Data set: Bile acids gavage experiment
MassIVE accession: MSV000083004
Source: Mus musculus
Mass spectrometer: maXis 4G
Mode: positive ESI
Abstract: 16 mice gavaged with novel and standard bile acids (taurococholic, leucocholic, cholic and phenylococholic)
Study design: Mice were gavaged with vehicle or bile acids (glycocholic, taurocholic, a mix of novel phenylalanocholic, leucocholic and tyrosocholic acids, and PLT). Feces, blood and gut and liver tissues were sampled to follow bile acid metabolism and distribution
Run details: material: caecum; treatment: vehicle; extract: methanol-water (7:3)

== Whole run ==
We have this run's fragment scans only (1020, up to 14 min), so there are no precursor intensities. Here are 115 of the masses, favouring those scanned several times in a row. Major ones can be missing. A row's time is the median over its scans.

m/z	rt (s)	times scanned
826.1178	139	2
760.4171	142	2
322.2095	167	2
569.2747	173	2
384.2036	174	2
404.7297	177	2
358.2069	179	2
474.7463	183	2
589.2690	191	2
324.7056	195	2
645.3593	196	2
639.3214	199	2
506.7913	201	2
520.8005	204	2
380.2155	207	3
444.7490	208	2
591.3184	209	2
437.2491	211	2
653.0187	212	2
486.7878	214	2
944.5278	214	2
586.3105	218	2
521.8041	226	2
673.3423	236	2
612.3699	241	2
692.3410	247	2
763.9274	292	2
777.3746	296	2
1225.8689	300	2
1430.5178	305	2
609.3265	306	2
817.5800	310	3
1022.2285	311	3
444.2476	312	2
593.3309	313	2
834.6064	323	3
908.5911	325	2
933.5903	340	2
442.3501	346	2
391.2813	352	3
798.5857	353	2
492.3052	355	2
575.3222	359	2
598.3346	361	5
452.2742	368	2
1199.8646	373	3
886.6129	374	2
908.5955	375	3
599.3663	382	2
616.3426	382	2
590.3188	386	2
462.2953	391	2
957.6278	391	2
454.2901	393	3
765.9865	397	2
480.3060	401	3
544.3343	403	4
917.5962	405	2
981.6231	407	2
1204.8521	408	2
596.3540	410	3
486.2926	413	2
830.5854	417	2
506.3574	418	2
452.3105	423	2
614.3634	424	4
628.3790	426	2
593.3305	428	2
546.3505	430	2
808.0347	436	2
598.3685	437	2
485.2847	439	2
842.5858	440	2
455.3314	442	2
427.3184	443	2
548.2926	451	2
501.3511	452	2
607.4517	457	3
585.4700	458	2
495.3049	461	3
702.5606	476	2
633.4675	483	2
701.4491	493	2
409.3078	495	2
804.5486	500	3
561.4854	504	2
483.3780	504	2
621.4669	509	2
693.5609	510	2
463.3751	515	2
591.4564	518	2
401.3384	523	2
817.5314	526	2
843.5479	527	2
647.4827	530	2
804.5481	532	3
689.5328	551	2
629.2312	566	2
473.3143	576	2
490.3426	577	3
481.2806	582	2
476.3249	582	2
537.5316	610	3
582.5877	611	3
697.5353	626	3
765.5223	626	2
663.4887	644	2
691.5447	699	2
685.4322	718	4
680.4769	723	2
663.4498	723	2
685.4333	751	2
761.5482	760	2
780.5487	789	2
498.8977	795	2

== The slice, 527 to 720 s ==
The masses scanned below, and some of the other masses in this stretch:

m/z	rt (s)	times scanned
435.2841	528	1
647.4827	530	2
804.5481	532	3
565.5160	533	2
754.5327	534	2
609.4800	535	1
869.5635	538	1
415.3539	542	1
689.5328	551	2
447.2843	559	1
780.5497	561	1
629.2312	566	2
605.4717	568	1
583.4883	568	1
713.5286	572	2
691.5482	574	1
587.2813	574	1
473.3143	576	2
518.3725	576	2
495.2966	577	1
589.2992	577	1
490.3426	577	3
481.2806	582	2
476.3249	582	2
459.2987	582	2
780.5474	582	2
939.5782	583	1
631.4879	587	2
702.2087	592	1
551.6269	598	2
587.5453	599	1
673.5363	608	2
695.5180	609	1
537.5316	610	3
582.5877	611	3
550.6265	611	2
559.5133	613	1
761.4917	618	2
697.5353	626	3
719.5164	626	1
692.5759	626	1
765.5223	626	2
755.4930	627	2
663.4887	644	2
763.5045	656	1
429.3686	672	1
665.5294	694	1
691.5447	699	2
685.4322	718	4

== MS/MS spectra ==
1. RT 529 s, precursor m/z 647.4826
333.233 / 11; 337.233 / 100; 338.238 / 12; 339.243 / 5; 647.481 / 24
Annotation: Best ion formula, uncertain: C37H68NaO7+. This ion alone may not settle the call.

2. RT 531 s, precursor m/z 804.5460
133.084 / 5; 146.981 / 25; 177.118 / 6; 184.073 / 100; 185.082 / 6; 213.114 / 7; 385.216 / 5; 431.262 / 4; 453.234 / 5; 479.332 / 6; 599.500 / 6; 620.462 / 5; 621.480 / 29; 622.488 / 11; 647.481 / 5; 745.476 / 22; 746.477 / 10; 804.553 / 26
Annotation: Likely formula C46H78NO8P ([M+H]+, ion C46H79NO8P+). (p = 0.76). Class: Glycerophospholipids.
Peaks:
  804.553: C46H79NO8P+ (precursor)
  647.481: C39H68O5P+ (loss of C7H11NO3)
  622.488: C40H64NO4+ (loss of C6H15O4P)
  185.082: C9H13O4+
  184.073: C5H15NO4P+

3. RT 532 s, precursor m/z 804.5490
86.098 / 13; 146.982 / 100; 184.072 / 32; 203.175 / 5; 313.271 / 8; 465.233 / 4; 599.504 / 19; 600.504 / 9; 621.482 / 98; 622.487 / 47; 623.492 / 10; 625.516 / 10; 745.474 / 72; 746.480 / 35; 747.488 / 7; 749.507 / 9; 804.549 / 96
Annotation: Likely formula C44H80NO8P ([M+Na]+, ion C44H80NNaO8P+). (p = 0.81). Class: Glycerophospholipids.
Peaks:
  804.549: C44H80NNaO8P+ (precursor)
  146.982: C2H5NaO4P+

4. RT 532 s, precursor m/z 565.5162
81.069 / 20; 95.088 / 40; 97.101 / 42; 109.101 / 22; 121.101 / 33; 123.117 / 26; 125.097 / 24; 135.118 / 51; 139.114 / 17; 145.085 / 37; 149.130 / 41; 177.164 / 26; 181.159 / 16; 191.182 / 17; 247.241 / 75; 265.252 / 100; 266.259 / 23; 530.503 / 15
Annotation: Best ion formula, uncertain: C36H69O4+. A better scan would help confirm this.

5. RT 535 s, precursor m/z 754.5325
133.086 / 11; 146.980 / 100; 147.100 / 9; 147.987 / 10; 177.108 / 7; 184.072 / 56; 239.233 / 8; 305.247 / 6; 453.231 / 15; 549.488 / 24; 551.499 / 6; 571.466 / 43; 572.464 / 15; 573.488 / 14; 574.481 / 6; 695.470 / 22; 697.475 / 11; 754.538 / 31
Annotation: Likely formula C42H76NO8P ([M+H]+, ion C42H77NO8P+).

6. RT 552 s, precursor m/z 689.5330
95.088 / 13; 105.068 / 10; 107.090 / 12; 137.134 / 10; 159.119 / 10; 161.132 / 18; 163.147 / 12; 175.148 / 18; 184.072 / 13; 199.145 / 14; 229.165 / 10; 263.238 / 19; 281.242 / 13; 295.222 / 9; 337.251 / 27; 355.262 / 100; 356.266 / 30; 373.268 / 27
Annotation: Best ion formula, uncertain: C42H73O7+.

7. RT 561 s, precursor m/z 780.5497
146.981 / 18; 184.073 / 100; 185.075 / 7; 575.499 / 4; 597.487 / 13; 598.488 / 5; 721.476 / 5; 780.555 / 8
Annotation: Best ion formula, uncertain: C42H80NNaO8P+. (p = 0.62). Class: Glycerophospholipids.
Peaks:
  780.555: C42H80NNaO8P+ (precursor)
  721.476: C39H71NaO8P+ (loss of C3H9N)

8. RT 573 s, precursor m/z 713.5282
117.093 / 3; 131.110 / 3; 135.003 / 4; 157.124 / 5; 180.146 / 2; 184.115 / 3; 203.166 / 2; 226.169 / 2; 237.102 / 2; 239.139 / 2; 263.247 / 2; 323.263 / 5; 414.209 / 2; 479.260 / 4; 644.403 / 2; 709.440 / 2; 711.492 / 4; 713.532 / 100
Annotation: Best ion formula, uncertain: C42H74NaO7+. This ion alone may not settle the call.

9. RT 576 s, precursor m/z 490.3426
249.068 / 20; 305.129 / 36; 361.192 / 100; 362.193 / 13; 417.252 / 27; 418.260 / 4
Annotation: Best ion formula, uncertain: C29H49NO3P+. (p = 0.77). Class: Benzene and substituted derivatives. A better scan would help confirm this.
Peaks:
  361.192: C21H30O3P+ (loss of C8H19N)
  249.068: C13H14O3P+
Chance of each structure for C29H45O3P [M+NH4]+:
  bis(2,4-ditert-butylphenyl) methyl phosphite, COP(Oc1ccc(C(C)(C)C)cc1C(C)(C)C)Oc1ccc(C(C)(C)C)cc1C(C)(C)C: 0.29
  CC(C)(C)c1ccc(OP(C)(=O)Oc2ccc(C(C)(C)C)cc2C(C)(C)C)c(C(C)(C)C)c1: 0.08
  not listed: 0.63

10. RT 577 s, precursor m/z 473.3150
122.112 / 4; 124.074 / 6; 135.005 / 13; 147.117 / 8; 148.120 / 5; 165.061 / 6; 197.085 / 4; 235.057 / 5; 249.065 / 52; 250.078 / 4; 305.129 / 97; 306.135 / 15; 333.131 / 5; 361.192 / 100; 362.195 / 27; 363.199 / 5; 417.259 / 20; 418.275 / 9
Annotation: Best ion formula, uncertain: C29H46O3P+. This ion alone may not settle the call.

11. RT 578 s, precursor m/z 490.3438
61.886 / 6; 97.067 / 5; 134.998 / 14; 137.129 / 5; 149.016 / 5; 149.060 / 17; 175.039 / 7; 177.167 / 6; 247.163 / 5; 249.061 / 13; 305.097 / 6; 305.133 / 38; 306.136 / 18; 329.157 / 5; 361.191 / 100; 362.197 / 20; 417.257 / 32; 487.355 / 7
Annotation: Best ion formula, uncertain: C29H49NO3P+. A better scan would help confirm this.

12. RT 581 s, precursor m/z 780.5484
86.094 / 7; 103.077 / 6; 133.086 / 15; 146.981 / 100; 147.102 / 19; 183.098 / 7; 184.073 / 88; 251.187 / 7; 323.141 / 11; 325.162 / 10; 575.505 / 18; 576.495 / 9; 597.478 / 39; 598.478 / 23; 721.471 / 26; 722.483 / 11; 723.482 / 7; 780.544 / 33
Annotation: Best ion formula, uncertain: C44H79NO8P+. (p = 0.86).
Peaks:
  575.505: C37H67O4+
  323.141: C17H24O4P+
  251.187: C12H27O5+
  184.073: C5H15NO4P+
  147.102: C7H15O3+

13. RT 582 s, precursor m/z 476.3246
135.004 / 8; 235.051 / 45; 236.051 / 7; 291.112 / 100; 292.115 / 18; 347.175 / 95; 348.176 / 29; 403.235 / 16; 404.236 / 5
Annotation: Best ion formula, uncertain: C28H47NO3P+. A better scan would help confirm this.

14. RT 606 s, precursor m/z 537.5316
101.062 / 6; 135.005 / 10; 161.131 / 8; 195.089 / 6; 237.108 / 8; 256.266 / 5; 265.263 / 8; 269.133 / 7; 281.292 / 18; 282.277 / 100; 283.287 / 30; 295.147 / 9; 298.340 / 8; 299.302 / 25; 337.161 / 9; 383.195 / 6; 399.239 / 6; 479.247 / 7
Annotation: The ion is C34H69N2O2+. A better scan would help confirm this.

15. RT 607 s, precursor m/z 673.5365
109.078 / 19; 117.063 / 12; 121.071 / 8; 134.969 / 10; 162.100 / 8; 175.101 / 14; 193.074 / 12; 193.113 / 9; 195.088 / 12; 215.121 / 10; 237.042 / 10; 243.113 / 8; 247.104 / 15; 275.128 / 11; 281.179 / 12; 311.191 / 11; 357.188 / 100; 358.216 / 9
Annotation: No confident formula. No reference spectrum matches.

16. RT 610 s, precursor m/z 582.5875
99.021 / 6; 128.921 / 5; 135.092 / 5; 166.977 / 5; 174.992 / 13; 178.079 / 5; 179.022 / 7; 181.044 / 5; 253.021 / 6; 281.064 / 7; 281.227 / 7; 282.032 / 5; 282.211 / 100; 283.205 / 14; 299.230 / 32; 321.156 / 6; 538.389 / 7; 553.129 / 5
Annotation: Best ion formula, uncertain: C36H76N3O2+. A better scan would help confirm this.

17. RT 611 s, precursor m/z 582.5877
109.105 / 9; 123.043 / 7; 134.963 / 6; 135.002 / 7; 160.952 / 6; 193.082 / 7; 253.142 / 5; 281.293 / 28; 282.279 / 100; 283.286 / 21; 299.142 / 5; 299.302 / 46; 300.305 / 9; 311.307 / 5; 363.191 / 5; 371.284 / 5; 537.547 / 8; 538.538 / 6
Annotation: Tentatively N-[2-(hexadecanoylamino)ethyl]octadecanamide, CCCCCCCCCCCCCCCCCC(=O)NCCNC(=O)CCCCCCCCCCCCCCC or a related isomer (C36H72N2O2, [M+NH4]+). A better scan would help confirm this. (p = 0.58).
Peaks:
  311.307: C19H39N2O+
  282.279: C18H36NO+

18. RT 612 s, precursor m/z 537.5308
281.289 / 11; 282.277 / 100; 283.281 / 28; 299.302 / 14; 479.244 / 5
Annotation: Best ion formula, uncertain: C34H69N2O2+. A better scan would help confirm this.

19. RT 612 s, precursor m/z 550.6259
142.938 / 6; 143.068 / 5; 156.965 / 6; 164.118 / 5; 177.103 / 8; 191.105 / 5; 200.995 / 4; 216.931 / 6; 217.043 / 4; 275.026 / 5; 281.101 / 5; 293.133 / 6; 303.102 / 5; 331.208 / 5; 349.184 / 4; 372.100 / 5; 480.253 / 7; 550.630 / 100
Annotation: Best ion formula, uncertain: C38H80N+.

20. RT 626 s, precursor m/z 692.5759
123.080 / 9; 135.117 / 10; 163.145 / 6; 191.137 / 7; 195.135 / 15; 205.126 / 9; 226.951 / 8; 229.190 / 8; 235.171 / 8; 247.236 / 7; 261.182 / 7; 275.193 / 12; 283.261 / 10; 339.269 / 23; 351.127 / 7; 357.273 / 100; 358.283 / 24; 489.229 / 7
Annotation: By mass alone: 163.145 C7H19N2O2+, 135.117 C10H15+. No confident formula. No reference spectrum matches.

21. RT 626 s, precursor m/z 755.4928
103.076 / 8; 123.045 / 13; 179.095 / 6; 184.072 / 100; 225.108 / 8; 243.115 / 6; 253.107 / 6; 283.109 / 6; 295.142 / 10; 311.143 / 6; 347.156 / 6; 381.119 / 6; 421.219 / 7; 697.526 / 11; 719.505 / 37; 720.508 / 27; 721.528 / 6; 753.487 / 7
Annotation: By mass alone: 123.045 C7H7O2+, 103.076 C5H11O2+. No confident formula. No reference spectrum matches.

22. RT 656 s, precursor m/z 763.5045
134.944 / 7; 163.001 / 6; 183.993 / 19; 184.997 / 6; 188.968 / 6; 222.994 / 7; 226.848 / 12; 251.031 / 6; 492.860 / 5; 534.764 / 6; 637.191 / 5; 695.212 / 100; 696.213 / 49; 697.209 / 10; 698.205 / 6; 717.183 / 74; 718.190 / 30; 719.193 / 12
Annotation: Best ion formula, uncertain: C42H71N2O10+. Much of the strong signal is not assigned to this ion.

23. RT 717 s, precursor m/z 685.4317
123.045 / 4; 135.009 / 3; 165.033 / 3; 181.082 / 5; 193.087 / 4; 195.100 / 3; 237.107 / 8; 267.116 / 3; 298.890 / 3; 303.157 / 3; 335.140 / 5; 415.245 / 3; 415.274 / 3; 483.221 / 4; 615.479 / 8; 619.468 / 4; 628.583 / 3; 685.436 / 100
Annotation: Best ion formula, uncertain: C42H63NaO4P+. This ion alone may not settle the call.

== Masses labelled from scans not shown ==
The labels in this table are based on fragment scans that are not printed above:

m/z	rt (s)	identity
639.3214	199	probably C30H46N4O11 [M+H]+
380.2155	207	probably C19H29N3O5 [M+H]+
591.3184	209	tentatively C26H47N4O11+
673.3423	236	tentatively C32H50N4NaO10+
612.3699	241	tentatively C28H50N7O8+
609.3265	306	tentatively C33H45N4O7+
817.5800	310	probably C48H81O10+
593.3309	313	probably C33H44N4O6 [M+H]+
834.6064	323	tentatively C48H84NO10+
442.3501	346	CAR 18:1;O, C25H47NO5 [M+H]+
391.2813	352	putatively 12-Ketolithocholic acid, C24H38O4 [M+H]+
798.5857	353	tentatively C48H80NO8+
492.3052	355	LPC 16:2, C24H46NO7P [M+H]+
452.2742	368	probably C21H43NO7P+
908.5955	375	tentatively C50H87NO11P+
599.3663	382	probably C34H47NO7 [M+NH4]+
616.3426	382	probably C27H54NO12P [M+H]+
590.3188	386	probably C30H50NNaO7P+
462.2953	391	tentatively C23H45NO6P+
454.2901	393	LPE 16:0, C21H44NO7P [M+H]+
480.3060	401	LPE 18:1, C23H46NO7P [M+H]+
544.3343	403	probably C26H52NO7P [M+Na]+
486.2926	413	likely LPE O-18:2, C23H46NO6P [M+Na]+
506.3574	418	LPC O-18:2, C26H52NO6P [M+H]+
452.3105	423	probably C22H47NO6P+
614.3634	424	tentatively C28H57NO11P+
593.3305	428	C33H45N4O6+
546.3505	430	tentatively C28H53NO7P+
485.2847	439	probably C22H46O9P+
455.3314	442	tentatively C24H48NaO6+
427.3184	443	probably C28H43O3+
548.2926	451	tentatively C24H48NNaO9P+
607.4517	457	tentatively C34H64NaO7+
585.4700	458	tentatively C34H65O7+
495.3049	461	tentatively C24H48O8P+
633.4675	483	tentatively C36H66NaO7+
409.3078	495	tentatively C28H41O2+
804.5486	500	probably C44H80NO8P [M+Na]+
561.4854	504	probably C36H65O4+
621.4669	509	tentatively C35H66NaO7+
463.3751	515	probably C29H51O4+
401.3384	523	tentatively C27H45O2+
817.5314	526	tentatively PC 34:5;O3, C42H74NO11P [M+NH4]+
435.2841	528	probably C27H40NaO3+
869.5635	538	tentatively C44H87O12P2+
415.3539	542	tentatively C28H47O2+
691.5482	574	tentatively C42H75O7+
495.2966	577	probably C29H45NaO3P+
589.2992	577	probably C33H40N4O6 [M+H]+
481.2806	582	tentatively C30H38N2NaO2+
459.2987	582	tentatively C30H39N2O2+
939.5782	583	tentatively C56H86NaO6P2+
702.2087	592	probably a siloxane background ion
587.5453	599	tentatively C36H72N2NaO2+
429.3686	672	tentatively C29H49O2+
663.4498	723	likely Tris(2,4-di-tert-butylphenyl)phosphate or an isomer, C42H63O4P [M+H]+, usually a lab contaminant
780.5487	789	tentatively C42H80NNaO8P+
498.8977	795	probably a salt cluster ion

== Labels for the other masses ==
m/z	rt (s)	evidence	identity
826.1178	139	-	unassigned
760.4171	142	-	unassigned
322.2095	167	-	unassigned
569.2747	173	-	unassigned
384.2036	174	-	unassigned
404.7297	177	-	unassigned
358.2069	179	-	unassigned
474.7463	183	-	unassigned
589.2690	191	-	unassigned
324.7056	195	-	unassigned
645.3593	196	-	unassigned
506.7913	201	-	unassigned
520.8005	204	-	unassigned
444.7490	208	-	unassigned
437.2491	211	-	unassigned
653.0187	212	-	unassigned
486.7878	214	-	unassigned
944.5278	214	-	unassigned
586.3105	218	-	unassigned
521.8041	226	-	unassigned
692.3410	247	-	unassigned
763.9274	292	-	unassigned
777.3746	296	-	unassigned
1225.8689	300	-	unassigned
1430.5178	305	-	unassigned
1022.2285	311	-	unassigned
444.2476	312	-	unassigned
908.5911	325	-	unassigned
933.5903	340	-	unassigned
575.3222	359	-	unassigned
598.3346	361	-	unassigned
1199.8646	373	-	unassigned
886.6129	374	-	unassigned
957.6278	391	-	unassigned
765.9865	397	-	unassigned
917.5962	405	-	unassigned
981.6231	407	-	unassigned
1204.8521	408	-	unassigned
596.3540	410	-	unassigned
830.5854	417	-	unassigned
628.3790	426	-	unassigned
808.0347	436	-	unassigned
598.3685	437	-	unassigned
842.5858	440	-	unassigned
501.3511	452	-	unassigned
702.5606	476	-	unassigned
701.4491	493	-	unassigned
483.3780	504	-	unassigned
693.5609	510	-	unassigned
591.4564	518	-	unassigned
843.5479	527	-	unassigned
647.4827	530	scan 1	tentatively C37H68NaO7+
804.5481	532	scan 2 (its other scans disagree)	probably C46H78NO8P [M+H]+
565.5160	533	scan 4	tentatively C36H69O4+
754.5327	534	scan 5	probably C42H76NO8P [M+H]+
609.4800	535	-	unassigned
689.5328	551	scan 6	tentatively C42H73O7+
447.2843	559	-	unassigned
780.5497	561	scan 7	tentatively C42H80NNaO8P+
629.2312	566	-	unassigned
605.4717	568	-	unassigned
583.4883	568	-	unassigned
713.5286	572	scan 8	tentatively C42H74NaO7+
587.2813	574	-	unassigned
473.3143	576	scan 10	tentatively C29H46O3P+
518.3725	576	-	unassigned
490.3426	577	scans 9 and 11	tentatively C29H49NO3P+
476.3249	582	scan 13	tentatively C28H47NO3P+
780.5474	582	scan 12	tentatively C44H79NO8P+
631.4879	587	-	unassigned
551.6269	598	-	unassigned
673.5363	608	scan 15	unassigned
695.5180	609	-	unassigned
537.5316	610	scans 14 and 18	probably C34H69N2O2+
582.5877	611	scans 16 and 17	tentatively N-[2-(hexadecanoylamino)ethyl]octadecanamide or an isomer, C36H72N2O2 [M+NH4]+, usually a lab contaminant
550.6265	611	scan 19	tentatively C38H80N+
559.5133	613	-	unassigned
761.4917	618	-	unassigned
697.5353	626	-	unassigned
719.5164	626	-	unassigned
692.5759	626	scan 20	unassigned
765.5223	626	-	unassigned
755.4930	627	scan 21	unassigned
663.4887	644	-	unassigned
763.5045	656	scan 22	tentatively C42H71N2O10+ (the spectrum may be mixed)
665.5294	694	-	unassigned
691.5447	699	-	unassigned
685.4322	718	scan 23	tentatively C42H63NaO4P+
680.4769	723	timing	probably [M+NH4]+ of the molecule that gives 663.4498 (likely Tris(2,4-di-tert-butylphenyl)phosphate or an isomer), usually a lab contaminant
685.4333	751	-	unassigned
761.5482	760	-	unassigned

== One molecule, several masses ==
- At 723 s, 2 masses probably come from one molecule, likely Tris(2,4-di-tert-butylphenyl)phosphate or an isomer (C42H63O4P), usually a lab contaminant: 663.4498 [M+H]+ and 680.4769 [M+NH4]+.